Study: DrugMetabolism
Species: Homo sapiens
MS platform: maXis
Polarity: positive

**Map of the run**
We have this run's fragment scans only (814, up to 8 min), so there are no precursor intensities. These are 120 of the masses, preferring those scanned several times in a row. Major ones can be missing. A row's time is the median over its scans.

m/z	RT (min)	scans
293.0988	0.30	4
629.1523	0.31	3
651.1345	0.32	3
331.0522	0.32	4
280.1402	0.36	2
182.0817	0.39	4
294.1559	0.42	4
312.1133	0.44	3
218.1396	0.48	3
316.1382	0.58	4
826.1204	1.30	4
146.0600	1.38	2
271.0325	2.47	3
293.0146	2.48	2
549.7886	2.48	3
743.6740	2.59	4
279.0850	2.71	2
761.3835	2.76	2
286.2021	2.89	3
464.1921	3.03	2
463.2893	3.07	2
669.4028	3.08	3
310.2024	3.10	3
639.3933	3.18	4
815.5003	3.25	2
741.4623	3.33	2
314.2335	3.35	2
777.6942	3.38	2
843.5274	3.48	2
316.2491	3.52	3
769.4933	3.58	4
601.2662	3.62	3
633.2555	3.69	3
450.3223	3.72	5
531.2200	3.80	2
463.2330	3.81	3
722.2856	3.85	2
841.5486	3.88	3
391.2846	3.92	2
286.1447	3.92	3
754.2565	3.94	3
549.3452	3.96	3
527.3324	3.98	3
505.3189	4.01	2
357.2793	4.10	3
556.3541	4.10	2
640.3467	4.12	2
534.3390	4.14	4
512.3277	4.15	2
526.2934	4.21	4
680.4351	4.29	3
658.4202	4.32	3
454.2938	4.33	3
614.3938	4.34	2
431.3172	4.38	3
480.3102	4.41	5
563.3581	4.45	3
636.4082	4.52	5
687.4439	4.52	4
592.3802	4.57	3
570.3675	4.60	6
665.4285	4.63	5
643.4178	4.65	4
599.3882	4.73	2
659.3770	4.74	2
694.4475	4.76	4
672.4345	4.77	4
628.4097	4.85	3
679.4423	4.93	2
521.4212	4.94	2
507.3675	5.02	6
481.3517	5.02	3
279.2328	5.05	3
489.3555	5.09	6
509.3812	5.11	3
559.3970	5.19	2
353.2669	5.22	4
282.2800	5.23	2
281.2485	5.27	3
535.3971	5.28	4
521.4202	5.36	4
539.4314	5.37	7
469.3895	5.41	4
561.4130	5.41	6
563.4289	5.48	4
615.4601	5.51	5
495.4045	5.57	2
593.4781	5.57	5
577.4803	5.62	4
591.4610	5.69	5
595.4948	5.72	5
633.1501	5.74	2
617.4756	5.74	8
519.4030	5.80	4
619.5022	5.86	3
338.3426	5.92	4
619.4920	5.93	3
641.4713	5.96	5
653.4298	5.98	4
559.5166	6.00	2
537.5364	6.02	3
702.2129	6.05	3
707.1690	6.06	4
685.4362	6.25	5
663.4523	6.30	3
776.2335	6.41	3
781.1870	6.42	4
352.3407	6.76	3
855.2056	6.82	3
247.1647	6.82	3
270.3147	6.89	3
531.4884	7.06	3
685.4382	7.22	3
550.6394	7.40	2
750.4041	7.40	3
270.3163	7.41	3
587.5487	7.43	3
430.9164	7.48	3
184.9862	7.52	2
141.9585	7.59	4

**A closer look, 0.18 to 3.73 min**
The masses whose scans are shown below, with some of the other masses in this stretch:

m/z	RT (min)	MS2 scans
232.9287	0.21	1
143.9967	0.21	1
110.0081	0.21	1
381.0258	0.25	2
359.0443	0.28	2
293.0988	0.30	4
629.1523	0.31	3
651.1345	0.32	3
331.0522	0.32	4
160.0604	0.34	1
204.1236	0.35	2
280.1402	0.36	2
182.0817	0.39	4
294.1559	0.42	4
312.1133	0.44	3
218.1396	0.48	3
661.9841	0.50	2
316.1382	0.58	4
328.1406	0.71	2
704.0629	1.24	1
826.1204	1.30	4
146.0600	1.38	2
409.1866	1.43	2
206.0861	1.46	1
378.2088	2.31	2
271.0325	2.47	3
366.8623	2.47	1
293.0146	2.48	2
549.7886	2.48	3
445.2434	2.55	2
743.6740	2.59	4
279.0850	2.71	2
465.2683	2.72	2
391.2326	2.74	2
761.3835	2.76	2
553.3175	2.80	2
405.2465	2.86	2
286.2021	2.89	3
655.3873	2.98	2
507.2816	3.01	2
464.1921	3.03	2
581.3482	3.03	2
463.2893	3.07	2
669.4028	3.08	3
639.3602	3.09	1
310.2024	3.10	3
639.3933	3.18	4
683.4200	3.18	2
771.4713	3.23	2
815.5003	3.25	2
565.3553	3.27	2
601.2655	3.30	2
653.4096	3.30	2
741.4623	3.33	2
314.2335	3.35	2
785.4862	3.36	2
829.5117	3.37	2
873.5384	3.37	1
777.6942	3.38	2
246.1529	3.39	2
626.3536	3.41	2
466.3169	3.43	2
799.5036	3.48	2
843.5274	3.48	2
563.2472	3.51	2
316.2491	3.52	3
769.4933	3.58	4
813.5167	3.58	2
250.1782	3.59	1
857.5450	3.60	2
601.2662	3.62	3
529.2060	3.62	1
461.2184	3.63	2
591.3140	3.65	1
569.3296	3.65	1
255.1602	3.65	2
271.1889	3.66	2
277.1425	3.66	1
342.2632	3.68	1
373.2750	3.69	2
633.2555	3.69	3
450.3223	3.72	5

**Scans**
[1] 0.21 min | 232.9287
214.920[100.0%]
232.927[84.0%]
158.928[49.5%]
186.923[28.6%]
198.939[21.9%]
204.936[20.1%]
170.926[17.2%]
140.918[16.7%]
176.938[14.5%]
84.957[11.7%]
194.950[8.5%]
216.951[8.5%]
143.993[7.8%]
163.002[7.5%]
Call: Likely inorganic or metal-containing ion. A better scan would help confirm this.

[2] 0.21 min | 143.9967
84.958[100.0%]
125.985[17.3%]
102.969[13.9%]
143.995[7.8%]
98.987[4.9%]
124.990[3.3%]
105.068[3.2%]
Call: Likely inorganic or metal-containing ion.

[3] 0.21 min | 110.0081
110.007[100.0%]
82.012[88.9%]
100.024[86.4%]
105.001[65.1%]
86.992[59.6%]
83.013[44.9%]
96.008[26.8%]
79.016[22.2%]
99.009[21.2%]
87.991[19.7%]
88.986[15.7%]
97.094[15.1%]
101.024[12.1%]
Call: Neutral losses: CO to 82.012.

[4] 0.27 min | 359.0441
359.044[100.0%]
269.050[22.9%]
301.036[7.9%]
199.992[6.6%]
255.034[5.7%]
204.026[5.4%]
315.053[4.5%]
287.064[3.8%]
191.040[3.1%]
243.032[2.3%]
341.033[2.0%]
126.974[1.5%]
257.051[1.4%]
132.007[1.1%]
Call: Ion formula probably C10H8N8NaO6+. This ion alone may not settle the call.
Peaks:
359.044: C10H8N8NaO6+ precursor
341.033: C10H6N8NaO5+ (H2O lost)
315.053: C9H8N8NaO4+ (CO2 lost)
301.036: C8H6N8NaO4+ (C2H2O2 lost)

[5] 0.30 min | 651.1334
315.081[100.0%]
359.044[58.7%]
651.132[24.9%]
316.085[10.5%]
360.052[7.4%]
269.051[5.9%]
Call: Candidate ion formulas, none certain: C32H27O15+ 0.29.

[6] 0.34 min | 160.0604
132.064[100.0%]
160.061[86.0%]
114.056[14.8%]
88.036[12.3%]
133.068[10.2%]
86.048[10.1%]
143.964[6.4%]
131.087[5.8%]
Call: C6H10NO4+; most likely C6H9NO4 as [M+H]+. No structure assigned. A better scan would help confirm this.
Peaks:
160.061: C6H10NO4+ precursor
132.064: C5H10NO3+ (CO lost)
114.056: C5H8NO2+ (CH2O2 lost)
Possible structures for C6H9NO4 [M+H]+ (probability):
1-formyl-3-hydroxypyrrolidine-3-carboxylic acid, O=CN1CCC(O)(C(=O)O)C1: 7%
2-methyl-3-oxomorpholine-2-carboxylic acid, CC1(C(=O)O)OCCNC1=O: 5%
3-formyl-1,3-oxazinane-2-carboxylic acid, O=CN1CCCOC1C(=O)O: 3%
other: 85%

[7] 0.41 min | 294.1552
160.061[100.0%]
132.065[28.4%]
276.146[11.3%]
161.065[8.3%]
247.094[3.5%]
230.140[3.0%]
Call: C12H24NO7+; most likely C12H23NO7 as [M+H]+. No structure assigned. Class: Carboxylic acids and derivatives.
Peaks:
160.061: C6H10NO4+
132.065: C5H10NO3+

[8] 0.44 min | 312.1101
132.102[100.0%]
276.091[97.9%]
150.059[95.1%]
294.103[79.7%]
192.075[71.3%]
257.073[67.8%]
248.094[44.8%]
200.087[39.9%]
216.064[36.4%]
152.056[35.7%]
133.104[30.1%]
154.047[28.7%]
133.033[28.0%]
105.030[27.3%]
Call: Neutral losses: CH2O2 + H2O to 248.094, C6H10O5 to 150.059.

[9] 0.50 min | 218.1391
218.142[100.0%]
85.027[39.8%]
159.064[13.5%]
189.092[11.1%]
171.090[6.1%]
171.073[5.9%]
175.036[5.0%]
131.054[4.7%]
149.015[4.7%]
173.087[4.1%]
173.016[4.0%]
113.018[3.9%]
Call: Candidate ion formulas, none certain: C10H20NO4+ 0.37. Neutral losses: C3H9N to 159.064.

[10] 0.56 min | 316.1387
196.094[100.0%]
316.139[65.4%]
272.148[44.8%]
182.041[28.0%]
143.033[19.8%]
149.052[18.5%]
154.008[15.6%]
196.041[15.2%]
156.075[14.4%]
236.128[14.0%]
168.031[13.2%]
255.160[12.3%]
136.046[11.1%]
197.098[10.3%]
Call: C12H23NNaO7+; most likely C12H23NO7 as [M+Na]+. No structure assigned. A better scan would help confirm this.
Peaks:
316.139: C12H23NNaO7+ precursor
272.148: C11H23NNaO5+ (CO2 lost)
182.041: C6H9NNaO4+
Possible structures for C12H23NO7 [M+Na]+ (probability):
CC(C)CC(NC(C=O)C(O)C(O)C(O)CO)C(=O)O: 17%
CCC(C)C(NC(C=O)C(O)C(O)C(O)CO)C(=O)O (in silico): 9%
other: 74%

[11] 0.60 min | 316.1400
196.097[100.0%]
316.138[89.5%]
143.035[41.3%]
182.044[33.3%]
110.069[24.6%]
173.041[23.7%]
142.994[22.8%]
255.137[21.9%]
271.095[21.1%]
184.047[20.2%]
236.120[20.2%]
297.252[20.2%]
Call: C12H23NNaO7+; most likely C12H23NO7 as [M+Na]+. No structure assigned. A better scan would help confirm this.
Peaks:
316.138: C12H23NNaO7+ precursor
196.097: C10H14NO3+
173.041: C5H10NaO5+
143.035: C6H7O4+
142.994: C3H4NaO5+
Possible structures for C12H23NO7 [M+Na]+ (probability):
CC(C)CC(NC(C=O)C(O)C(O)C(O)CO)C(=O)O: 17%
CCC(C)C(NC(C=O)C(O)C(O)C(O)CO)C(=O)O (in silico): 9%
other: 74%

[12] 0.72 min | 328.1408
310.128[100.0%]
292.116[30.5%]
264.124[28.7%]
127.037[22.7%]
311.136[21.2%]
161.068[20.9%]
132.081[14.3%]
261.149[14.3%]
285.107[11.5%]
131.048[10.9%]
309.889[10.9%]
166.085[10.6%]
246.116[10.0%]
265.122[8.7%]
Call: Ion formula probably C15H22NO7+.
Peaks:
310.128: C15H20NO6+ (H2O lost)
292.116: C15H18NO5+ (2 H2O lost)
264.124: C14H18NO4+ (CH2O2 + H2O lost)
166.085: C9H12NO2+
132.081: C9H10N+
131.048: C9H7O+
127.037: C6H7O3+

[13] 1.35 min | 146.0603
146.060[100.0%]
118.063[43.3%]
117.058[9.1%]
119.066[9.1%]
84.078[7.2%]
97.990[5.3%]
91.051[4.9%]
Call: Composition C9H8NO+; not identified further. A better scan would help confirm this.
Peaks:
146.060: C9H8NO+ precursor
118.063: C8H8N+ (CO lost)

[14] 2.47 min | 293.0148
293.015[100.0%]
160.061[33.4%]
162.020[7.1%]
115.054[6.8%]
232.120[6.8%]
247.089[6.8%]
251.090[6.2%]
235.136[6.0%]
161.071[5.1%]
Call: [M+Na]+ of C9H10N4O2S2; best candidate, uncertain: sulfamethizole, Cc1nnc(NS(=O)(=O)c2ccc(N)cc2)s1. This ion alone may not settle the call.
Peaks:
293.015: C9H10N4NaO2S2+ precursor
161.071: C9H9N2O+

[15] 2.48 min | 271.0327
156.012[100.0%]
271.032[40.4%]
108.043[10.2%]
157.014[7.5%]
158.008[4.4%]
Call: Elutes with scan 14, and the two masses fit one molecule, C9H10N4O2S2, as [M+Na]+ there and [M+H]+ here. Putatively sulfamethizole (C9H10N4O2S2, [M+H]+): Cc1nnc(NS(=O)(=O)c2ccc(N)cc2)s1. Compound class: Benzenoids > Benzene and substituted derivatives.
Peaks:
271.032: C9H11N4O2S2+ precursor
158.008: C6H8NS2+
156.012: C6H6NO2S+
108.043: C6H6NO+

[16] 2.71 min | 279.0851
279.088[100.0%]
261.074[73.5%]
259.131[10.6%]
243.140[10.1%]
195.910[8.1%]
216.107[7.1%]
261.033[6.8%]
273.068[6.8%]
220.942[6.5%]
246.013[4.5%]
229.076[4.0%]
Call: Candidate ion formulas, none certain: C14H15O6+ 0.50. Neutral losses: H2O to 261.074.

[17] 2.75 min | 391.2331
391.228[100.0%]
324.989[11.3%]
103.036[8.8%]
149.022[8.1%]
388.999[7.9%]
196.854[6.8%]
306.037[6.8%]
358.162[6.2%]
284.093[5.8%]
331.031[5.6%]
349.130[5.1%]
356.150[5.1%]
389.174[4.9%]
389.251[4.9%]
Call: Ion formula probably C19H35O8+. This ion alone may not settle the call.

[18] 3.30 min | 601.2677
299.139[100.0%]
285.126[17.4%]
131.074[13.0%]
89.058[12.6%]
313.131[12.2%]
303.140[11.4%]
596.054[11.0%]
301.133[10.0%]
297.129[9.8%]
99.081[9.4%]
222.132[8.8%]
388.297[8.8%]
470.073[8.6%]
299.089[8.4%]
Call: Ion formula probably C33H37N4O7+. A better scan would help confirm this.
Peaks:
303.140: C14H23O7+
301.133: C20H17N2O+
285.126: C21H17O+
222.132: C9H20NO5+
99.081: C6H11O+

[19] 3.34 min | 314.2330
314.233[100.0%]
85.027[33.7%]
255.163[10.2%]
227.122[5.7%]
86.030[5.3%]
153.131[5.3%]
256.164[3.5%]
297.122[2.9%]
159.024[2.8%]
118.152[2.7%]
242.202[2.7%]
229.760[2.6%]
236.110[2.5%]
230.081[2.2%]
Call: Ion formula probably C17H32NO4+. Class: Fatty Acyls.
Peaks:
314.233: C17H32NO4+ precursor
85.027: C4H5O2+

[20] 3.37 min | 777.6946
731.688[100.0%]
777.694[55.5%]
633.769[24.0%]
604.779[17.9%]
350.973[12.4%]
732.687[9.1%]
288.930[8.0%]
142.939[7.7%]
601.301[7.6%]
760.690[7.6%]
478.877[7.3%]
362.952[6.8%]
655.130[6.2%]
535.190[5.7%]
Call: Composition C47H94NaO6+; not identified further. A better scan would help confirm this.
Peaks:
777.694: C47H94NaO6+ precursor
731.688: C46H92NaO4+ (CH2O2 lost)

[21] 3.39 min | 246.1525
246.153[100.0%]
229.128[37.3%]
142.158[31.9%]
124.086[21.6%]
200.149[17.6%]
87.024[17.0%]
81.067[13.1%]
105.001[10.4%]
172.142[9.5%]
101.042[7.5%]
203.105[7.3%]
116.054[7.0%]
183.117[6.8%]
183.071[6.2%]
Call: Composition C12H24NO2S+; not identified further.

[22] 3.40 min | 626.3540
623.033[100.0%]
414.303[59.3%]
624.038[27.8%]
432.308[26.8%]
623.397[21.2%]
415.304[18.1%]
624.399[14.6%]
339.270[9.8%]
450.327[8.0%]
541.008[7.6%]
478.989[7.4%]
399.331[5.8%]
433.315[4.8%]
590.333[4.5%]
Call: C32H52NO11+; most likely C32H51NO11 as [M+H]+. No structure assigned. Much of the strong signal is not assigned to this ion.

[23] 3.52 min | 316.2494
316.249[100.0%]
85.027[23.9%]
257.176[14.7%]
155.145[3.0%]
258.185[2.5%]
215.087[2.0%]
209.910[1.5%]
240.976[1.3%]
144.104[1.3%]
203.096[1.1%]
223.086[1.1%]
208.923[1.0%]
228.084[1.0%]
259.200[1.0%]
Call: Composition C17H34NO4+; not identified further. Class: Fatty Acyls. A better scan would help confirm this.
Peaks:
316.249: C17H34NO4+ precursor
257.176: C14H25O4+ (C3H9N lost)
85.027: C4H5O2+

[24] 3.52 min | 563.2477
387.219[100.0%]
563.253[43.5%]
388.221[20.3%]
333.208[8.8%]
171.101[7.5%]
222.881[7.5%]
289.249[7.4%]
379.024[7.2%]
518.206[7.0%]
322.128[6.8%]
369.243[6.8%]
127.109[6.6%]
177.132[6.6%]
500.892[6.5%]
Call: Ion formula probably C27H40NaO11+. A better scan would help confirm this.
Peaks:
379.024: C14H12NaO11+
333.208: C20H29O4+
171.101: C9H15O3+
127.109: C8H15O+

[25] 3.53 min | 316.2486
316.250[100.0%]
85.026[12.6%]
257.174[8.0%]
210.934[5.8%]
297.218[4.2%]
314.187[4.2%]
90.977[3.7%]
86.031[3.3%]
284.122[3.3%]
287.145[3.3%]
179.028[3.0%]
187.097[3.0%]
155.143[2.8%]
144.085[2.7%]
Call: Composition C17H34NO4+; not identified further.

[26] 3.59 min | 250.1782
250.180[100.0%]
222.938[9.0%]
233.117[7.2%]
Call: Ion formula probably C15H24NO2+. A better scan would help confirm this.

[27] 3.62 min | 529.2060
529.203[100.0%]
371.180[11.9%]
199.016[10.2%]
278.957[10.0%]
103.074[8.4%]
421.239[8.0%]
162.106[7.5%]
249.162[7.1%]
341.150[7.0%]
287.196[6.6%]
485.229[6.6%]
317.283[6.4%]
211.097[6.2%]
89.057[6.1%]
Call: Ion formula probably C26H34NaO10+. A better scan would help confirm this.

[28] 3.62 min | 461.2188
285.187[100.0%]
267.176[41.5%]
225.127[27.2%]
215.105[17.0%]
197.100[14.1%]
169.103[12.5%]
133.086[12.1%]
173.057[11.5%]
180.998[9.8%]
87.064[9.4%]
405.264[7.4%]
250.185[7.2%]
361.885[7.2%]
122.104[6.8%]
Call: Composition C25H33O8+; not identified further. A better scan would help confirm this.

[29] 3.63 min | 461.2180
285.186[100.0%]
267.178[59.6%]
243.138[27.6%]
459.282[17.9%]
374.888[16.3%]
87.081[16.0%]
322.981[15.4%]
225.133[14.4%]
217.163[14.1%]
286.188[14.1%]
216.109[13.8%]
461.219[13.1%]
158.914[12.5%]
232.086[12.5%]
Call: Ion formula probably C25H33O8+.

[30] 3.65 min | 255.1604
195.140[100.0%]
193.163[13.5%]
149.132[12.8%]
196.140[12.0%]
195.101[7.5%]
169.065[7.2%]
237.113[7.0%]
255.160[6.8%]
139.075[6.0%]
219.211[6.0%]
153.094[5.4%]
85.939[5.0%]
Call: Ion formula probably C14H23O4+. A better scan would help confirm this.

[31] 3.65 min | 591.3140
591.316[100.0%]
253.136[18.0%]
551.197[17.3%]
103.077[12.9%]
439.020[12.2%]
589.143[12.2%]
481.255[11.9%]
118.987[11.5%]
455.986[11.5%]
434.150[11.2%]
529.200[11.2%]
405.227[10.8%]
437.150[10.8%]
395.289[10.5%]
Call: Ion formula probably C30H48NaO10+. A better scan would help confirm this.

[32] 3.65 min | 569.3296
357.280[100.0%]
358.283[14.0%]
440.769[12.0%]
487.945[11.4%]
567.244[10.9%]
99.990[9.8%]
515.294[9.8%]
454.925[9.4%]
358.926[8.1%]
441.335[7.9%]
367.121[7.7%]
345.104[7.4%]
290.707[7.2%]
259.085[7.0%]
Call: Ion formula probably C30H49O10+.
Peaks:
515.294: C30H43O7+ (3 H2O lost)
357.280: C24H37O2+

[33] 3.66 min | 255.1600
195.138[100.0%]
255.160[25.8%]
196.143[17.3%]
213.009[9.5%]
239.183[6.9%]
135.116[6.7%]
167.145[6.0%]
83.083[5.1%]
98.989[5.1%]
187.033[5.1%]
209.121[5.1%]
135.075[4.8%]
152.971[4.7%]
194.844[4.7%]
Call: C14H23O4+; most likely C14H22O4 as [M+H]+. No structure assigned. A better scan would help confirm this.
Peaks:
255.160: C14H23O4+ precursor
195.138: C12H19O2+ (C2H4O2 lost)
135.116: C10H15+
83.083: C6H11+

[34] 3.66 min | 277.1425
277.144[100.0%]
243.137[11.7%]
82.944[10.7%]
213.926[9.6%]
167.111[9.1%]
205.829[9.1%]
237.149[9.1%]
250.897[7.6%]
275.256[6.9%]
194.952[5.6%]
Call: Elutes with scan 33, and the two masses fit one molecule, C14H22O4, as [M+H]+ there and [M+Na]+ here. From this scan alone: Ion formula probably C16H21O4+. A better scan would help confirm this.

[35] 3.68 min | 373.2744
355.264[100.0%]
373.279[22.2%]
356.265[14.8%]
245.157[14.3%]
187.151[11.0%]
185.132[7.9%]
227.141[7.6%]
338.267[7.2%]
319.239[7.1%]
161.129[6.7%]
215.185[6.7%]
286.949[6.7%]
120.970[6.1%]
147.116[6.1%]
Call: C24H37O3+; most likely C24H36O3 as [M+H]+. No structure assigned. Class: Steroids and steroid derivatives.
Peaks:
355.264: C24H35O2+ (H2O lost)
319.239: C24H31+ (3 H2O lost)
227.141: C16H19O+
185.132: C14H17+
147.116: C11H15+

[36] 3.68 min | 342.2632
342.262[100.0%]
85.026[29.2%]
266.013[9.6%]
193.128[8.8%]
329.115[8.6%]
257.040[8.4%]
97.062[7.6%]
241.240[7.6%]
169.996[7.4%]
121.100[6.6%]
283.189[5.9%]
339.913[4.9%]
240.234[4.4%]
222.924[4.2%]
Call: Ion formula probably C19H36NO4+. A better scan would help confirm this.

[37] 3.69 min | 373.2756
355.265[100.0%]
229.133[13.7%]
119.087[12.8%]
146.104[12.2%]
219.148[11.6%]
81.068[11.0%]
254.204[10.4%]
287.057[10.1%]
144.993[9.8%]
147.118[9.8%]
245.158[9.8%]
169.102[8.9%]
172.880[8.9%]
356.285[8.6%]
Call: Ion formula probably C24H37O3+.
Peaks:
355.265: C24H35O2+ (H2O lost)
169.102: C13H13+
147.118: C11H15+
119.087: C9H11+
81.068: C6H9+

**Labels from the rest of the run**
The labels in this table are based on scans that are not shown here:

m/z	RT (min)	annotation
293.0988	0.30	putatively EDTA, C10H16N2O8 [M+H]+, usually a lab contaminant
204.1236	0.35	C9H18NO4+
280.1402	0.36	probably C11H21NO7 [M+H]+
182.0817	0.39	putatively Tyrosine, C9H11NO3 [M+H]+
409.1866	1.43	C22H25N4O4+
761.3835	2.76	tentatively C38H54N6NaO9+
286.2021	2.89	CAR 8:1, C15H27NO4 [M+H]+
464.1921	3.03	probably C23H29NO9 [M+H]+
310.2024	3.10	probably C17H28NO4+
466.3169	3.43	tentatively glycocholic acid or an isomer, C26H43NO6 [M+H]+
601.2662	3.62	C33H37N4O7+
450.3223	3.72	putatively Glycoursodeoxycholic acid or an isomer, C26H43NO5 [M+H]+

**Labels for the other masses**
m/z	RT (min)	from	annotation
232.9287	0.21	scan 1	probably an inorganic or metal-containing ion
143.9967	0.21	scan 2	probably an inorganic or metal-containing ion
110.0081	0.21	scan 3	unknown
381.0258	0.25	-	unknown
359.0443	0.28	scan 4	tentatively C10H8N8NaO6+
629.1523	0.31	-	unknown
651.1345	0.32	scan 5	unknown
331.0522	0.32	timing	probably [M+K]+ of the molecule that gives 293.0988 (putatively EDTA), usually a lab contaminant
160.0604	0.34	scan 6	probably C6H9NO4 [M+H]+
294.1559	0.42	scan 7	probably C12H23NO7 [M+H]+
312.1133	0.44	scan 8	unknown
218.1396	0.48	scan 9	unknown
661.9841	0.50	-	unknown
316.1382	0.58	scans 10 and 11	probably C12H23NO7 [M+Na]+
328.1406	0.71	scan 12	tentatively C15H22NO7+
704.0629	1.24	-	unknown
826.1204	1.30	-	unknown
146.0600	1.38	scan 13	probably C9H8NO+
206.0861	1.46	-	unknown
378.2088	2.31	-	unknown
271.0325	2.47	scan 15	putatively sulfamethizole, C9H10N4O2S2 [M+H]+, often an added standard
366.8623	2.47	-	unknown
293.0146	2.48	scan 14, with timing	probably [M+Na]+ of the molecule that gives 271.0325 (putatively sulfamethizole), often an added standard
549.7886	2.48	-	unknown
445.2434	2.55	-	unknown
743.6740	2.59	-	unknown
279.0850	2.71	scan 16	unknown
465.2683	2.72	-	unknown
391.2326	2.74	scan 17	tentatively C19H35O8+
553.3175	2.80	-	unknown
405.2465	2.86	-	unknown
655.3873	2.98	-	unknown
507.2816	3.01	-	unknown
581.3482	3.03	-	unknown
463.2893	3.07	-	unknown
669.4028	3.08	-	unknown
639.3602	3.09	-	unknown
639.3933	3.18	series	probably a PEG-type polymer or detergent, one of a series 44.026 Da apart in neutral mass
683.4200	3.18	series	probably a PEG-type polymer or detergent, one of a series 44.026 Da apart in neutral mass
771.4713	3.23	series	probably a PEG-type polymer or detergent, one of a series 44.026 Da apart in neutral mass
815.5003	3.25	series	probably a PEG-type polymer or detergent, one of a series 44.026 Da apart in neutral mass
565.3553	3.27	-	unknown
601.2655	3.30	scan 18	tentatively C33H37N4O7+
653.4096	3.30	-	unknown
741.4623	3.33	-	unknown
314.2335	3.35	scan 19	tentatively C17H32NO4+
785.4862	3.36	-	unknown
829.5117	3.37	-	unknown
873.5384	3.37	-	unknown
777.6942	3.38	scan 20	probably C47H94NaO6+
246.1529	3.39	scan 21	probably C12H24NO2S+
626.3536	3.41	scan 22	probably C32H51NO11 [M+H]+ (the spectrum may be mixed)
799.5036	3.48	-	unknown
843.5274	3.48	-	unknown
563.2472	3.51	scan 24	tentatively C27H40NaO11+
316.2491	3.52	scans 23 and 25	probably C17H34NO4+
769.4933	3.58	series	probably a PEG-type polymer or detergent, one of a series 44.026 Da apart in neutral mass
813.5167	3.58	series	probably a PEG-type polymer or detergent, one of a series 44.026 Da apart in neutral mass
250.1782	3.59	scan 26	tentatively C15H24NO2+
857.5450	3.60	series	probably a PEG-type polymer or detergent, one of a series 44.026 Da apart in neutral mass
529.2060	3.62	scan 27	tentatively C26H34NaO10+
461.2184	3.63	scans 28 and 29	probably C25H33O8+
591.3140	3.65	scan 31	tentatively C30H48NaO10+
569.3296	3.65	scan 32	tentatively C30H49O10+
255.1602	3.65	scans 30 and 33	probably C14H22O4 [M+H]+
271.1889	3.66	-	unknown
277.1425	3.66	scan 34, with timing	tentatively C16H21O4+, though it may just be [M+Na]+ of the molecule that gives 255.1602 (C14H22O4)
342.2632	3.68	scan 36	tentatively C19H36NO4+
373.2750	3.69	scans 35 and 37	probably C24H36O3 [M+H]+
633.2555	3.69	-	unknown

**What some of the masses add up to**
- At 0.30 min, 2 masses probably come from one molecule, putatively EDTA (C10H16N2O8), usually a lab contaminant: 293.0988 [M+H]+ and 331.0522 [M+K]+.
- At 2.47 min, 2 masses probably come from one molecule, putatively sulfamethizole (C9H10N4O2S2), often an added standard: 271.0325 [M+H]+ and 293.0146 [M+Na]+.